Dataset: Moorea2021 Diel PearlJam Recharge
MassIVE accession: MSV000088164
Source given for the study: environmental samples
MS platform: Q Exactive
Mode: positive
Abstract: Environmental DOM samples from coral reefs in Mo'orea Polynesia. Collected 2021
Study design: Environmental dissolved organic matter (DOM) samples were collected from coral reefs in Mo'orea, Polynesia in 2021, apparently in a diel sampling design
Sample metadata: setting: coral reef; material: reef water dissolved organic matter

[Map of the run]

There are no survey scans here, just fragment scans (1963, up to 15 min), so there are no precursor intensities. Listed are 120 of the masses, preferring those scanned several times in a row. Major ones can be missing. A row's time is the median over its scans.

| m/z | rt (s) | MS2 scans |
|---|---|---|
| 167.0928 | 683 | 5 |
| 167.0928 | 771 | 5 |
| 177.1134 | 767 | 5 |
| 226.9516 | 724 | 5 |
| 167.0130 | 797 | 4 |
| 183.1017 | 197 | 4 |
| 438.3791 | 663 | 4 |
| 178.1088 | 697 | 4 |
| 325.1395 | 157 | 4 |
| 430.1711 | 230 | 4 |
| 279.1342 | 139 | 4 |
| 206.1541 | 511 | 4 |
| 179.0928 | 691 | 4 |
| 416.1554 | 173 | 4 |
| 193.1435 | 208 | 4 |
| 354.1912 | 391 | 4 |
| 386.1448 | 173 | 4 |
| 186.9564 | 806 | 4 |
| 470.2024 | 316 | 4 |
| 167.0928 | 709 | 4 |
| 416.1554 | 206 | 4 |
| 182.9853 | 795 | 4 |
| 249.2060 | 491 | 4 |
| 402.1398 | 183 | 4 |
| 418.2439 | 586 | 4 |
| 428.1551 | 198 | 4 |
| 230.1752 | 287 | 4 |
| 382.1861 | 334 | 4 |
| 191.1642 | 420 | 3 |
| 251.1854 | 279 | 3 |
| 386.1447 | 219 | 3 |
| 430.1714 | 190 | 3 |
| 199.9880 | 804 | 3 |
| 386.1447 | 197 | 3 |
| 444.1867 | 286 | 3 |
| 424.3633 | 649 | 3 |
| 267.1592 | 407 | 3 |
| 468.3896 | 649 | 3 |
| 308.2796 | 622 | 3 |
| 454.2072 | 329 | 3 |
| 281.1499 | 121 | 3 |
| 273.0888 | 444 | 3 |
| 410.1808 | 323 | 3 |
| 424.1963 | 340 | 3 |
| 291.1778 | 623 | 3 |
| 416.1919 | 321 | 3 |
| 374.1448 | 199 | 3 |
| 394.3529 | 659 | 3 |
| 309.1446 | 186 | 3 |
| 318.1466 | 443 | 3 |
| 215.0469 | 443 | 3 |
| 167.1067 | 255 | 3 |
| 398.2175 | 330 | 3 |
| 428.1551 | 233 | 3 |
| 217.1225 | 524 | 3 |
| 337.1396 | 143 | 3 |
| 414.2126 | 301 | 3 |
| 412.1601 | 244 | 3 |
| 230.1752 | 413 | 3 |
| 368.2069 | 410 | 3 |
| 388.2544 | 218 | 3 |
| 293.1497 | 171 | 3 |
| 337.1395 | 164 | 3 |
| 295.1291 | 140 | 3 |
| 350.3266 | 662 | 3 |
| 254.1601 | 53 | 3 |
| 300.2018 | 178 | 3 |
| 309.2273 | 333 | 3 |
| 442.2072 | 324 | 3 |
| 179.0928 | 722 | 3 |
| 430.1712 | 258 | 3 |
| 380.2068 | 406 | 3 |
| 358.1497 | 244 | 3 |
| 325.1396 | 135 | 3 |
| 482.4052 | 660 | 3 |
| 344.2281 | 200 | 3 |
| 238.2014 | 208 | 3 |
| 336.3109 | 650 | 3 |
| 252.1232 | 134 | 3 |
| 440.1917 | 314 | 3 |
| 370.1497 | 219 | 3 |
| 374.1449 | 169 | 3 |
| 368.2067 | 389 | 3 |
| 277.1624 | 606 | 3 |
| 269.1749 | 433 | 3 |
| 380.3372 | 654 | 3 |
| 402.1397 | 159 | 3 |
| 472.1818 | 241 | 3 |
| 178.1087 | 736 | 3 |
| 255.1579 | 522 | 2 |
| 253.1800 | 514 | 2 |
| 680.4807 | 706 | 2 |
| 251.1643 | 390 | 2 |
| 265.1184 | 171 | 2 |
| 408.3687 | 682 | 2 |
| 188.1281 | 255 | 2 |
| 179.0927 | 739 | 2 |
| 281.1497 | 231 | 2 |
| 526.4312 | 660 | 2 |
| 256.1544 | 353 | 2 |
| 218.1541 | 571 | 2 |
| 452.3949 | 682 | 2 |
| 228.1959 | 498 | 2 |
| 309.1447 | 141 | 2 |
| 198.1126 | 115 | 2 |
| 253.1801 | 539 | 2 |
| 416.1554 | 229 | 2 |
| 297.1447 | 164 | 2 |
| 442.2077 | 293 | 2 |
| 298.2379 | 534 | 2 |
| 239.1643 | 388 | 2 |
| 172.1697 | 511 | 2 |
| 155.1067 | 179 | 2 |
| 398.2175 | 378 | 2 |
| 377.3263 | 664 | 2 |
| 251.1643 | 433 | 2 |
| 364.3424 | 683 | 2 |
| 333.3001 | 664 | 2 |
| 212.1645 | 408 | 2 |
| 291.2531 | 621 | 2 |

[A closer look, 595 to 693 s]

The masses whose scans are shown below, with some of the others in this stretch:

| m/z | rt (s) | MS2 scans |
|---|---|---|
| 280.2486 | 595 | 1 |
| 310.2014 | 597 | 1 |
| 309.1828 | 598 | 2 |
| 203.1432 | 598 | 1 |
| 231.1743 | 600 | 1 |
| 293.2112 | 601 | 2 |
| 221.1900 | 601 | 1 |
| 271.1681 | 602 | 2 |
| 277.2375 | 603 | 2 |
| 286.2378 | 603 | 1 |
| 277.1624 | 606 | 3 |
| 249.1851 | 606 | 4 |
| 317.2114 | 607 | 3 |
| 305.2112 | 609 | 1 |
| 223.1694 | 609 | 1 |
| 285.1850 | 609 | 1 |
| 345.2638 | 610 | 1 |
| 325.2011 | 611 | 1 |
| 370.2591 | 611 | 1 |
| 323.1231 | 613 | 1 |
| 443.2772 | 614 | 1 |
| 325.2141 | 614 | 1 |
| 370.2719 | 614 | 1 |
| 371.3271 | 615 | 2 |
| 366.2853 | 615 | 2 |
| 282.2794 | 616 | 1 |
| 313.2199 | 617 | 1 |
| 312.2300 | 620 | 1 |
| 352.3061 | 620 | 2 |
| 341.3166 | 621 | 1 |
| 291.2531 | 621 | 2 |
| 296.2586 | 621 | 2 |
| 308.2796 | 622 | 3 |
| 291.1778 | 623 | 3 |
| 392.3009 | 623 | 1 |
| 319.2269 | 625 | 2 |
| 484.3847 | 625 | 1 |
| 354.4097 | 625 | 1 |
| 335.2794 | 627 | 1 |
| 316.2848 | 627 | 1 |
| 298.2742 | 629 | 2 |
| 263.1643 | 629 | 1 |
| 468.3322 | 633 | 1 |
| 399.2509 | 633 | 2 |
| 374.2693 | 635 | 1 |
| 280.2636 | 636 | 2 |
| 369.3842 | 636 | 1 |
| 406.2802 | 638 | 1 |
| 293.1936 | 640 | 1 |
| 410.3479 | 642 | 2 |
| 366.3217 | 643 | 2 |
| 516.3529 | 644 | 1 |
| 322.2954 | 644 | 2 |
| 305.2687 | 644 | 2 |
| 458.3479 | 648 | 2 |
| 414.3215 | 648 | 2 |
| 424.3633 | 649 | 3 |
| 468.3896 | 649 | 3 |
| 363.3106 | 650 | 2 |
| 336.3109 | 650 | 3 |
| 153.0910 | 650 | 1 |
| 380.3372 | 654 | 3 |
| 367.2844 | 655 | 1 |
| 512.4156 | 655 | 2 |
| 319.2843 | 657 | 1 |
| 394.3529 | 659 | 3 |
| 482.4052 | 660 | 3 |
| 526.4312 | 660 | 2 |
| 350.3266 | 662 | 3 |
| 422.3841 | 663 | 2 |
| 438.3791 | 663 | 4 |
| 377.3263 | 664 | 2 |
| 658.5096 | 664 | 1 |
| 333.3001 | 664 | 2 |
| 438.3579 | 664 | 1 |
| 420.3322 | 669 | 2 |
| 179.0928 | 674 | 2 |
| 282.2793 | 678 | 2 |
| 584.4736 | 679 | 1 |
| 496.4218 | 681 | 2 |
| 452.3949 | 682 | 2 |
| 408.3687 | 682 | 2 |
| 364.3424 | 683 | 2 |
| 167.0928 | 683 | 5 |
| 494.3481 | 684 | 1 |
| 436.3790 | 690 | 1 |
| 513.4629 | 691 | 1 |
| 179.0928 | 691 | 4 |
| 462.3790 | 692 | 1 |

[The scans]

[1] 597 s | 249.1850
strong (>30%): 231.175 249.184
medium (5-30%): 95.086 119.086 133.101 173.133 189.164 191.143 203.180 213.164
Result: Likely formula C16H24O2 ([M+H]+, ion C16H25O2+).
Peak assignments:
- 249.184: C16H25O2+ (precursor)
- 231.175: C16H23O+ (H2O lost)
- 213.164: C16H21+ (2 H2O lost)
- 203.180: C15H23+ (CH2O2 lost)
- 191.143: C13H19O+ (C3H6O lost)
- 189.164: C14H21+ (C2H4O2 lost)
- 173.133: C13H17+ (C3H8O2 lost)
- 133.101: C10H13+
- 119.086: C9H11+
- 95.086: C7H11+

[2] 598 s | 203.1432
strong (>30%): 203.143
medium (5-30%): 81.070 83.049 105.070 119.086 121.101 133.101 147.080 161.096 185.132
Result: Ion formula C14H19O+; adduct and structure open.
Peak assignments:
- 203.143: C14H19O+ (precursor)
- 185.132: C14H17+ (H2O lost)
- 161.096: C11H13O+ (C3H6 lost)
- 147.080: C10H11O+ (C4H8 lost)
- 133.101: C10H13+ (C4H6O lost)
- 121.101: C9H13+ (C5H6O lost)
- 119.086: C9H11+ (C5H8O lost)
- 105.070: C8H9+ (C6H10O lost)
- 83.049: C5H7O+
- 81.070: C6H9+

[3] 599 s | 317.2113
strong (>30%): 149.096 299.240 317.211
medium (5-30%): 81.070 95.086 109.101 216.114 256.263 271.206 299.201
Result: Ion formula C20H29O3+; adduct and structure open.
Ranked candidates for C20H28O3 [M+H]+:
- CC(C)(O)c1ccc2c(c1)CCC1C(C)(C(=O)O)CCCC21C (12%)
- none of these (88%)
Peak assignments:
- 317.211: C20H29O3+ (precursor)
- 299.201: C20H27O2+ (H2O lost)
- 271.206: C19H27O+ (CH2O2 lost)
- 149.096: C10H13O+
- 109.101: C8H13+
- 95.086: C7H11+
- 81.070: C6H9+

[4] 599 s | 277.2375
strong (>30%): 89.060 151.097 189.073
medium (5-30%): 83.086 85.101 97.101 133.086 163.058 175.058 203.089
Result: Likely formula C15H32O4 ([M+H]+, ion C15H33O4+).
Ranked candidates for C15H32O4 [M+H]+:
- 2-[2-(2-nonoxyethoxy)ethoxy]ethanol, CCCCCCCCCOCCOCCOCCO (17%)
- none of these (83%)
Peak assignments:
- 151.097: C6H15O4+
- 97.101: C7H13+
- 85.101: C6H13+
- 83.086: C6H11+

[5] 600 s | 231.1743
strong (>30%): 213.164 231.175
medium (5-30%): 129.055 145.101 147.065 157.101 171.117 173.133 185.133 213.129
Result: Ion formula C16H23O+; adduct and structure open.
Peak assignments:
- 231.175: C16H23O+ (precursor)
- 213.164: C16H21+ (H2O lost)
- 185.133: C14H17+ (C2H6O lost)
- 173.133: C13H17+ (C3H6O lost)
- 171.117: C13H15+ (C3H8O lost)
- 157.101: C12H13+ (C4H10O lost)
- 145.101: C11H13+ (C5H10O lost)

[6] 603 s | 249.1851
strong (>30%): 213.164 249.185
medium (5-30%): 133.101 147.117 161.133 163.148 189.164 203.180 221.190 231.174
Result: Ion formula C16H25O2+; adduct and structure open.
Peak assignments:
- 249.185: C16H25O2+ (precursor)
- 231.174: C16H23O+ (H2O lost)
- 221.190: C15H25O+ (CO lost)
- 213.164: C16H21+ (2 H2O lost)
- 203.180: C15H23+ (CH2O2 lost)
- 189.164: C14H21+ (C2H4O2 lost)
- 163.148: C12H19+ (C4H6O2 lost)
- 161.133: C12H17+ (C4H8O2 lost)
- 147.117: C11H15+
- 133.101: C10H13+

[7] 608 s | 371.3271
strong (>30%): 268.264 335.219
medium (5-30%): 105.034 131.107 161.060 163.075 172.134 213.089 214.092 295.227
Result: Tentative composition C21H43N2O3+. This scan alone may not settle the call.

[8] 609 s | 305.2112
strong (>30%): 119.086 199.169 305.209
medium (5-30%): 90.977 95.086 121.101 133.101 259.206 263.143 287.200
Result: Ion formula C19H29O3+; adduct and structure open.
Peak assignments:
- 305.209: C19H29O3+ (precursor)
- 287.200: C19H27O2+ (H2O lost)
- 259.206: C18H27O+ (CH2O2 lost)
- 199.169: C12H23O2+
- 133.101: C10H13+
- 121.101: C9H13+
- 119.086: C9H11+
- 95.086: C7H11+

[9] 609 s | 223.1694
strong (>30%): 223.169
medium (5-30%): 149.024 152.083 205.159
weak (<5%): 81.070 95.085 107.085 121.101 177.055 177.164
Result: Likely formula C14H22O2 ([M+H]+, ion C14H23O2+).
Peak assignments:
- 223.169: C14H23O2+ (precursor)
- 205.159: C14H21O+ (H2O lost)
- 177.164: C13H21+ (CH2O2 lost)
- 152.083: C9H12O2+•
- 121.101: C9H13+
- 107.085: C8H11+
- 95.085: C7H11+
- 81.070: C6H9+

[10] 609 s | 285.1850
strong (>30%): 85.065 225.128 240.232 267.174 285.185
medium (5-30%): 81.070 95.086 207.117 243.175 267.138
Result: Ion formula C19H25O2+; adduct and structure open.
Peak assignments:
- 285.185: C19H25O2+ (precursor)
- 267.174: C19H23O+ (H2O lost)
- 243.175: C17H23O+ (C2H2O lost)
- 225.128: C16H17O+ (C3H8O lost)
- 207.117: C16H15+
- 95.086: C7H11+
- 85.065: C5H9O+
- 81.070: C6H9+

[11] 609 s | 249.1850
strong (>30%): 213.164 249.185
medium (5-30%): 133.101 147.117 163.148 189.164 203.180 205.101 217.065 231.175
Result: Ion formula C16H25O2+; adduct and structure open.
Peak assignments:
- 249.185: C16H25O2+ (precursor)
- 231.175: C16H23O+ (H2O lost)
- 213.164: C16H21+ (2 H2O lost)
- 203.180: C15H23+ (CH2O2 lost)
- 189.164: C14H21+ (C2H4O2 lost)
- 163.148: C12H19+ (C4H6O2 lost)
- 147.117: C11H15+
- 133.101: C10H13+

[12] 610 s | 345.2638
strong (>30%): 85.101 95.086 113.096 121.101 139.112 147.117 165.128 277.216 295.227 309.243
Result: Tentatively the lipid FA 18:1;O3 methyl ester (C19H36O5, [M+H]+).
Peak assignments:
- 309.243: C19H33O3+ (2 H2O lost)
- 295.227: C18H31O3+
- 277.216: C18H29O2+
- 165.128: C11H17O+
- 147.117: C11H15+
- 139.112: C9H15O+
- 121.101: C9H13+
- 113.096: C7H13O+
- 95.086: C7H11+
- 85.101: C6H13+

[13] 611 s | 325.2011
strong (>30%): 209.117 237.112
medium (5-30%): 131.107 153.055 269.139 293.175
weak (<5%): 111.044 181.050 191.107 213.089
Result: Likely formula C18H28O5 ([M+H]+, ion C18H29O5+).
Peak assignments:
- 293.175: C17H25O4+ (CH4O lost)
- 269.139: C14H21O5+ (C4H8 lost)
- 237.112: C13H17O4+ (C5H12O lost)
- 209.117: C12H17O3+
- 191.107: C12H15O2+
- 181.050: C9H9O4+
- 153.055: C8H9O3+
- 131.107: C7H15O2+
- 111.044: C6H7O2+

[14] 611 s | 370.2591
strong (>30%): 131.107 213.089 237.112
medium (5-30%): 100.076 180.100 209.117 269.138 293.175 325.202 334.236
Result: Tentative composition C20H36NO5+.
Peak assignments:
- 325.202: C18H29O5+ (C2H7N lost)
- 293.175: C17H25O4+
- 269.138: C14H21O5+
- 209.117: C12H17O3+
- 131.107: C7H15O2+

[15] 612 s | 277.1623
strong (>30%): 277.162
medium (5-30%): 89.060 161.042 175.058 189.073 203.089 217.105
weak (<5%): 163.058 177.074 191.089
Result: Ion formula C17H25OS+; adduct and structure open.
Peak assignments:
- 277.162: C17H25OS+ (precursor)
- 217.105: C14H17S+ (C3H8O lost)
- 203.089: C13H15S+ (C4H10O lost)
- 191.089: C12H15S+ (C5H10O lost)
- 189.073: C12H13S+ (C5H12O lost)
- 177.074: C11H13S+
- 175.058: C11H11S+
- 163.058: C10H11S+
- 161.042: C10H9S+

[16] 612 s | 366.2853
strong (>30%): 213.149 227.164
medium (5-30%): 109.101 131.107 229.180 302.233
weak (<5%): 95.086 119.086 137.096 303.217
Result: Small ions: 131.107 C7H15O2+, 109.101 C8H13+. Formula candidates: C18H40NO6+, score 0.10. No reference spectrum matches.

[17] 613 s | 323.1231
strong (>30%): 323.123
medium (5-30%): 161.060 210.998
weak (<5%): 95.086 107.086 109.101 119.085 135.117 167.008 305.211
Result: Small ions: 135.117 C10H15+, 119.085 C9H11+, 109.101 C8H13+, 107.086 C8H11+, 95.086 C7H11+. Formula candidates: C11H25NaO7P+, score 0.14. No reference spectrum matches.

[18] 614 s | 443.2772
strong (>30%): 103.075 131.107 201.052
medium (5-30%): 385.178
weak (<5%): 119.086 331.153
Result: Tentative composition C20H44O8P+.
Peak assignments:
- 201.052: C5H14O6P+
- 131.107: C7H15O2+
- 103.075: C5H11O2+

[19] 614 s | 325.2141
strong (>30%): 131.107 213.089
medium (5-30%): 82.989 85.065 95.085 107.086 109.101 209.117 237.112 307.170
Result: Tentative composition C15H34O5P+. This scan alone may not settle the call.
Peak assignments:
- 213.089: C7H18O5P+
- 131.107: C7H15O2+
- 109.101: C8H13+
- 107.086: C8H11+
- 95.085: C7H11+
- 85.065: C5H9O+
- 82.989: H4O3P+

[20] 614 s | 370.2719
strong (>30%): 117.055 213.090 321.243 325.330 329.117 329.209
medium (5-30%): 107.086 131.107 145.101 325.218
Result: Small ions: 145.101 C11H13+, 131.107 C7H15O2+, 117.055 C5H9O3+, 107.086 C8H11+. No confident formula. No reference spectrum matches.

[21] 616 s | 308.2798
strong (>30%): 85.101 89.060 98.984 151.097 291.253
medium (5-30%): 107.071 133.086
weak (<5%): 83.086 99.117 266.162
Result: Tentatively 2-[2-(2-decoxyethoxy)ethoxy]ethanol, CCCCCCCCCCOCCOCCOCCO or a related isomer (C16H34O4, [M+NH4]+).
Peak assignments:
- 291.253: C16H35O4+ (NH3 lost)
- 151.097: C6H15O4+
- 107.071: C4H11O3+
- 85.101: C6H13+

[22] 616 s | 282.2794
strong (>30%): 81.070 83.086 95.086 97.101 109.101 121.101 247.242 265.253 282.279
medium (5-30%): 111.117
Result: Tentatively the lipid FA 18:1 amide (C18H35NO, [M+H]+).
Peak assignments:
- 282.279: C18H36NO+ (precursor)
- 265.253: C18H33O+ (NH3 lost)
- 247.242: C18H31+ (H2O + NH3 lost)
- 121.101: C9H13+
- 111.117: C8H15+
- 109.101: C8H13+
- 97.101: C7H13+
- 95.086: C7H11+
- 83.086: C6H11+
- 81.070: C6H9+

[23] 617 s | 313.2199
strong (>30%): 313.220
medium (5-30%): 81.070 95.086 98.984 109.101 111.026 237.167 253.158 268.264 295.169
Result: Small ions: 109.101 C8H13+, 95.086 C7H11+, 81.070 C6H9+. No confident formula. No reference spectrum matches.

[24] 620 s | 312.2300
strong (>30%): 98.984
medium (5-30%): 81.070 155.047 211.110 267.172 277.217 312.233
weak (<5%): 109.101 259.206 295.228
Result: Tentative composition C14H35NO4P+.
Peak assignments:
- 312.233: C14H35NO4P+ (precursor)
- 267.172: C12H28O4P+ (C2H7N lost)
- 211.110: C8H20O4P+
- 155.047: C4H12O4P+
- 109.101: C8H13+
- 98.984: H4O4P+
- 81.070: C6H9+

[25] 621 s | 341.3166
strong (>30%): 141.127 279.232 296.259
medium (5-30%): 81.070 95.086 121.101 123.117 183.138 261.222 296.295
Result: Precursor loses CH3NO to 296.295, C2H7N to 296.259. Small ions: 141.127 C9H17O+, 123.117 C9H15+, 121.101 C9H13+, 95.086 C7H11+, 81.070 C6H9+. Formula candidates: C20H41N2O2+, score 0.50. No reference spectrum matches.

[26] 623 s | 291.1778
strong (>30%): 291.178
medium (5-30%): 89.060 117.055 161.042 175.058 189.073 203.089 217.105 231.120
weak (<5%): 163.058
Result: Tentative composition C18H27OS+.
Peak assignments:
- 291.178: C18H27OS+ (precursor)
- 231.120: C15H19S+ (C3H8O lost)
- 217.105: C14H17S+ (C4H10O lost)
- 203.089: C13H15S+ (C5H12O lost)
- 189.073: C12H13S+
- 175.058: C11H11S+
- 163.058: C10H11S+
- 161.042: C10H9S+

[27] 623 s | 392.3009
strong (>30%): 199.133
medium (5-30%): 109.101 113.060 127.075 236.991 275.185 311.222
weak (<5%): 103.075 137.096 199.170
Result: Tentative composition C20H42NO6+.
Peak assignments:
- 311.222: C18H31O4+
- 275.185: C14H27O5+
- 199.170: C12H23O2+
- 199.133: C11H19O3+
- 137.096: C9H13O+
- 127.075: C7H11O2+
- 113.060: C6H9O2+
- 109.101: C8H13+
- 103.075: C5H11O2+

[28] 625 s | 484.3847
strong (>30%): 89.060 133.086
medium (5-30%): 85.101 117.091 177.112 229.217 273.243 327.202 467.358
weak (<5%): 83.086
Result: Tentatively CCCCCCCCCCOCCOCCOCCOCCOCCOCCOCCO or a related isomer (C24H50O8, [M+NH4]+).
Peak assignments:
- 467.358: C24H51O8+ (NH3 lost)
- 327.202: C14H31O8+
- 229.217: C14H29O2+
- 177.112: C8H17O4+
- 133.086: C6H13O3+
- 117.091: C6H13O2+
- 89.060: C4H9O2+
- 85.101: C6H13+
- 83.086: C6H11+

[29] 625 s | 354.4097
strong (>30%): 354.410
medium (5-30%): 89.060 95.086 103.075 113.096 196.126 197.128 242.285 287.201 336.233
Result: Small ions: 113.096 C7H13O+, 103.075 C5H11O2+, 95.086 C7H11+, 89.060 C4H9O2+. Often a marker: 89.060 (polyethylene glycol unit); isomers are possible. No confident formula. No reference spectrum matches.

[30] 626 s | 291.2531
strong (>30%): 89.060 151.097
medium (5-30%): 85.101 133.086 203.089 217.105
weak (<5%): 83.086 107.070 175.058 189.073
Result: Elutes with scan 21, and together they fit one molecule, C16H34O4, as [M+NH4]+ there and [M+H]+ here. Tentatively 2-[2-(2-decoxyethoxy)ethoxy]ethanol, CCCCCCCCCCOCCOCCOCCO or a related isomer (C16H34O4, [M+H]+).
Peak assignments:
- 151.097: C6H15O4+
- 107.070: C4H11O3+
- 85.101: C6H13+

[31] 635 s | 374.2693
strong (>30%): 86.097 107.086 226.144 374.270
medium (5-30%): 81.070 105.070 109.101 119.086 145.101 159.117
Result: Likely formula C23H35NO3 ([M+H]+, ion C23H36NO3+).
Peak assignments:
- 374.270: C23H36NO3+ (precursor)
- 226.144: C12H20NO3+
- 159.117: C12H15+
- 145.101: C11H13+
- 119.086: C9H11+
- 109.101: C8H13+
- 107.086: C8H11+
- 105.070: C8H9+
- 86.097: C5H12N+
- 81.070: C6H9+

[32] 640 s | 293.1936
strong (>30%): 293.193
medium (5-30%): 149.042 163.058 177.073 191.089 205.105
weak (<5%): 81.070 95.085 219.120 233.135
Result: Ion formula C18H29OS+; adduct and structure open.
Peak assignments:
- 293.193: C18H29OS+ (precursor)
- 219.120: C14H19S+ (C4H10O lost)
- 205.105: C13H17S+ (C5H12O lost)
- 191.089: C12H15S+
- 177.073: C11H13S+
- 163.058: C10H11S+
- 149.042: C9H9S+
- 95.085: C7H11+
- 81.070: C6H9+

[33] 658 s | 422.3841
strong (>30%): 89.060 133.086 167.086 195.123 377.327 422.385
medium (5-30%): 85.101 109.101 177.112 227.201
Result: Likely formula C23H48O5 ([M+NH4]+, ion C23H52NO5+).
Ranked candidates for C23H48O5 [M+NH4]+:
- 2-[2-[2-(2-pentadecoxyethoxy)ethoxy]ethoxy]ethanol, CCCCCCCCCCCCCCCOCCOCCOCCOCCO (45%)
- CCCCCCCCCCCC(C)CCOCCOCCOCCOCCO (in silico) (3%)
- none of these (52%)
Peak assignments:
- 422.385: C23H52NO5+ (precursor)
- 377.327: C21H45O5+ (C2H7N lost)
- 227.201: C14H27O2+
- 195.123: C8H19O5+
- 109.101: C8H13+
- 85.101: C6H13+

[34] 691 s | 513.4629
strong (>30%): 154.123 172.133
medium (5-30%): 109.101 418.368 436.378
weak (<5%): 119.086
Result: Likely formula C30H57NO4 ([M+NH4]+, ion C30H61N2O4+).
Peak assignments:
- 436.378: C27H50NO3+
- 418.368: C27H48NO2+
- 172.133: C9H18NO2+
- 154.123: C9H16NO+
- 109.101: C8H13+

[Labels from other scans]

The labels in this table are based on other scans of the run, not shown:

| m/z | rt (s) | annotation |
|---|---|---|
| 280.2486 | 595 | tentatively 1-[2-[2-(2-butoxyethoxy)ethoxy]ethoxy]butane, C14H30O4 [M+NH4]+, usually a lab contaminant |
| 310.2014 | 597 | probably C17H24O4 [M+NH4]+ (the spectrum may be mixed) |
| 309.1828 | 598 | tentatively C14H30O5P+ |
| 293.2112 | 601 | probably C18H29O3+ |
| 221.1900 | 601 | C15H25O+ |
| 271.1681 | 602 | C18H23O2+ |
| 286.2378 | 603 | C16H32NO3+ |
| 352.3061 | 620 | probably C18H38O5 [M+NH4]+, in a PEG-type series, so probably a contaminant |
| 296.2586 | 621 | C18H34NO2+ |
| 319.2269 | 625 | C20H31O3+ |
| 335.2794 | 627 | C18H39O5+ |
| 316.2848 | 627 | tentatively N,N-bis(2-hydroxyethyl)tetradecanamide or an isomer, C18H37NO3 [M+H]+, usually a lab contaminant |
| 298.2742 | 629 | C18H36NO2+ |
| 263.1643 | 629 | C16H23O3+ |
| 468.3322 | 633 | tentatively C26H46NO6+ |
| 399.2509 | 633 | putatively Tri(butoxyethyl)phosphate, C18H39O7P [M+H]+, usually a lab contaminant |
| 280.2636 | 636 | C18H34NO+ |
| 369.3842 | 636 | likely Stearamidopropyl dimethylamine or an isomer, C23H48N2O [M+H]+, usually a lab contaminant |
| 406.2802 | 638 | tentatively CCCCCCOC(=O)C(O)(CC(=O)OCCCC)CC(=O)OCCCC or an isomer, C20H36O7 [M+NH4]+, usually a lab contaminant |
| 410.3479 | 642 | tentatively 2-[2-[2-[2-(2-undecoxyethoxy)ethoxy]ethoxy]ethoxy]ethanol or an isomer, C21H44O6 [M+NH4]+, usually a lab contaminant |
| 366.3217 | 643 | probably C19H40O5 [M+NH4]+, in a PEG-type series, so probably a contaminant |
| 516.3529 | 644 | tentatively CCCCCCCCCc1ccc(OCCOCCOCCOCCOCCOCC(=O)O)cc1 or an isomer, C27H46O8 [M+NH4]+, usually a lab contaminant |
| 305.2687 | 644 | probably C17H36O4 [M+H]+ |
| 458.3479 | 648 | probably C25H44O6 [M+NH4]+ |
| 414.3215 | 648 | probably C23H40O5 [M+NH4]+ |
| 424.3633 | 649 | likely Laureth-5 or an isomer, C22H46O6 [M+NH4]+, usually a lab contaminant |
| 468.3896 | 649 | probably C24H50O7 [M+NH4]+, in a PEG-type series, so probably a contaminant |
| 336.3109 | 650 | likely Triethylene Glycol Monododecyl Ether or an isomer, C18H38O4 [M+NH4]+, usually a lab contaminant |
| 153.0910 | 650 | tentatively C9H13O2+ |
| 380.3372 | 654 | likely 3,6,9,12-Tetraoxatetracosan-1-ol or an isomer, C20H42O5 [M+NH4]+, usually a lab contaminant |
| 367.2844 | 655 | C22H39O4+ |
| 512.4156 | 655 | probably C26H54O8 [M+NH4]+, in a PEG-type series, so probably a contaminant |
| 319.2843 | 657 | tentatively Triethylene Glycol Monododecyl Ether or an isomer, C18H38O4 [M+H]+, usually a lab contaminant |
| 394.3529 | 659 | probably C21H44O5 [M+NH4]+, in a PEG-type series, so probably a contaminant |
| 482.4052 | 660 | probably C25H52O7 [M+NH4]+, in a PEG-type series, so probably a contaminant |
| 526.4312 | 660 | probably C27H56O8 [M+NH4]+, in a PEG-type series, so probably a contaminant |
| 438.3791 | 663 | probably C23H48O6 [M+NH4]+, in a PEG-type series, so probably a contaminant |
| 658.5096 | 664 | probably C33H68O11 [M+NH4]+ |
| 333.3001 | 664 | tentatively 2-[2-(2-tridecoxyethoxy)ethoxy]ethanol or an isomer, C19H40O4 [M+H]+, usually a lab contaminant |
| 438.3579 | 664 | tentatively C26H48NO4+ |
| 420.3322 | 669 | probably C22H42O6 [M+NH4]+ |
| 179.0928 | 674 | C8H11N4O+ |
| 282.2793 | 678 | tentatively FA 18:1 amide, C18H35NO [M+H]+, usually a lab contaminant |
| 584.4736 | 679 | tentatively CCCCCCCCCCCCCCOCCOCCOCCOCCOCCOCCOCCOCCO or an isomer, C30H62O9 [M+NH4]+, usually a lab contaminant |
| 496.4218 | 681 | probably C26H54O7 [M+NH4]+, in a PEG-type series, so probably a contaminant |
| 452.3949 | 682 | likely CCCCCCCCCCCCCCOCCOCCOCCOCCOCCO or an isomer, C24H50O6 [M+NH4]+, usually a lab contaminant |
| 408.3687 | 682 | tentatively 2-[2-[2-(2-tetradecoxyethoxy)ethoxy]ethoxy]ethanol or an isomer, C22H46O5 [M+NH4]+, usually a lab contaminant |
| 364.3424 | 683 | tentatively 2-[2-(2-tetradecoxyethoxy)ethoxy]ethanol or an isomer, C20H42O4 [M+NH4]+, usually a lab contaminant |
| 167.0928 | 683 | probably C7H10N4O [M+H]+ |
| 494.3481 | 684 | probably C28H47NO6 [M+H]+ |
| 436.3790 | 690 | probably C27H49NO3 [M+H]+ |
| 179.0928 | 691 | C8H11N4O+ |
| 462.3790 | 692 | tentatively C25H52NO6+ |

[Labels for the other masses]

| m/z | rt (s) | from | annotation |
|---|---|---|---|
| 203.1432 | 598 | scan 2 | C14H19O+ |
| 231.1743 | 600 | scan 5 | C16H23O+ |
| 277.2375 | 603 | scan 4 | probably C15H32O4 [M+H]+ |
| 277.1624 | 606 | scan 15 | C17H25OS+ |
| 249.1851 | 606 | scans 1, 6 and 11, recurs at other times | probably C16H24O2 [M+H]+ (perhaps background, or a peak's tail) |
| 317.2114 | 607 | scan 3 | C20H29O3+ |
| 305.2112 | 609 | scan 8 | C19H29O3+ |
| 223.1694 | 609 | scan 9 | probably C14H22O2 [M+H]+ |
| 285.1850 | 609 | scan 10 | C19H25O2+ |
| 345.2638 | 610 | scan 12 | tentatively FA 18:1;O3 methyl ester, C19H36O5 [M+H]+ |
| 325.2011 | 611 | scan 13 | probably C18H28O5 [M+H]+ |
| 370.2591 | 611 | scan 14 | tentatively C20H36NO5+ |
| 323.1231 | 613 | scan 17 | not assigned |
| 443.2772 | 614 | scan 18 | tentatively C20H44O8P+ |
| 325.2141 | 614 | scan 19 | tentatively C15H34O5P+ |
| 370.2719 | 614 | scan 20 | not assigned |
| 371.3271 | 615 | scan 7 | tentatively C21H43N2O3+ |
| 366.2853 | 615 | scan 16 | not assigned |
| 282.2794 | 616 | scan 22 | tentatively FA 18:1 amide, C18H35NO [M+H]+, usually a lab contaminant |
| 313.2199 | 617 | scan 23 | not assigned |
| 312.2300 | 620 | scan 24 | tentatively C14H35NO4P+ |
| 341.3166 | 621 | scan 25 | not assigned |
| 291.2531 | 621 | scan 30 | tentatively 2-[2-(2-decoxyethoxy)ethoxy]ethanol or an isomer, C16H34O4 [M+H]+, usually a lab contaminant |
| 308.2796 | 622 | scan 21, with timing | probably [M+NH4]+ of the molecule that gives 291.2531 (tentatively 2-[2-(2-decoxyethoxy)ethoxy]ethanol or an isomer), usually a lab contaminant |
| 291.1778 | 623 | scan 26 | tentatively C18H27OS+ |
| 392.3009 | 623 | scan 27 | tentatively C20H42NO6+ |
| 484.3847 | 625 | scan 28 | tentatively CCCCCCCCCCOCCOCCOCCOCCOCCOCCOCCO or an isomer, C24H50O8 [M+NH4]+, usually a lab contaminant |
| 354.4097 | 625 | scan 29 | not assigned |
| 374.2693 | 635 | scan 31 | probably C23H35NO3 [M+H]+ |
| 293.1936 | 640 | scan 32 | C18H29OS+ |
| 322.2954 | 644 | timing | probably [M+NH4]+ of the molecule that gives 305.2687 (C17H36O4) |
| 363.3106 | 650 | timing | probably [M+H]+ of the molecule that gives 380.3372 (likely 3,6,9,12-Tetraoxatetracosan-1-ol or an isomer), usually a lab contaminant |
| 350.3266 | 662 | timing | probably [M+NH4]+ of the molecule that gives 333.3001 (tentatively 2-[2-(2-tridecoxyethoxy)ethoxy]ethanol or an isomer), usually a lab contaminant |
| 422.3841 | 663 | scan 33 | probably C23H48O5 [M+NH4]+ |
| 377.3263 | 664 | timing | probably [M+H]+ of the molecule that gives 394.3529 (C21H44O5), in a PEG-type series, so probably a contaminant |
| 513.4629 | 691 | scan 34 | probably C30H57NO4 [M+NH4]+ |

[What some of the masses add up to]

- At 621 s, 2 masses probably come from one molecule, tentatively 2-[2-(2-decoxyethoxy)ethoxy]ethanol or an isomer (C16H34O4), usually a lab contaminant: 291.2531 [M+H]+ and 308.2796 [M+NH4]+.
- At 644 s, 2 masses probably come from one molecule, C17H36O4: 305.2687 [M+H]+ and 322.2954 [M+NH4]+.
- At 654 s, 2 masses probably come from one molecule, likely 3,6,9,12-Tetraoxatetracosan-1-ol or an isomer (C20H42O5), usually a lab contaminant: 380.3372 [M+NH4]+ and 363.3106 [M+H]+.
- At 659 s, 2 masses probably come from one molecule, C21H44O5, in a PEG-type series, so probably a contaminant: 394.3529 [M+NH4]+ and 377.3263 [M+H]+.
- At 664 s, 2 masses probably come from one molecule, tentatively 2-[2-(2-tridecoxyethoxy)ethoxy]ethanol or an isomer (C19H40O4), usually a lab contaminant: 333.3001 [M+H]+ and 350.3266 [M+NH4]+.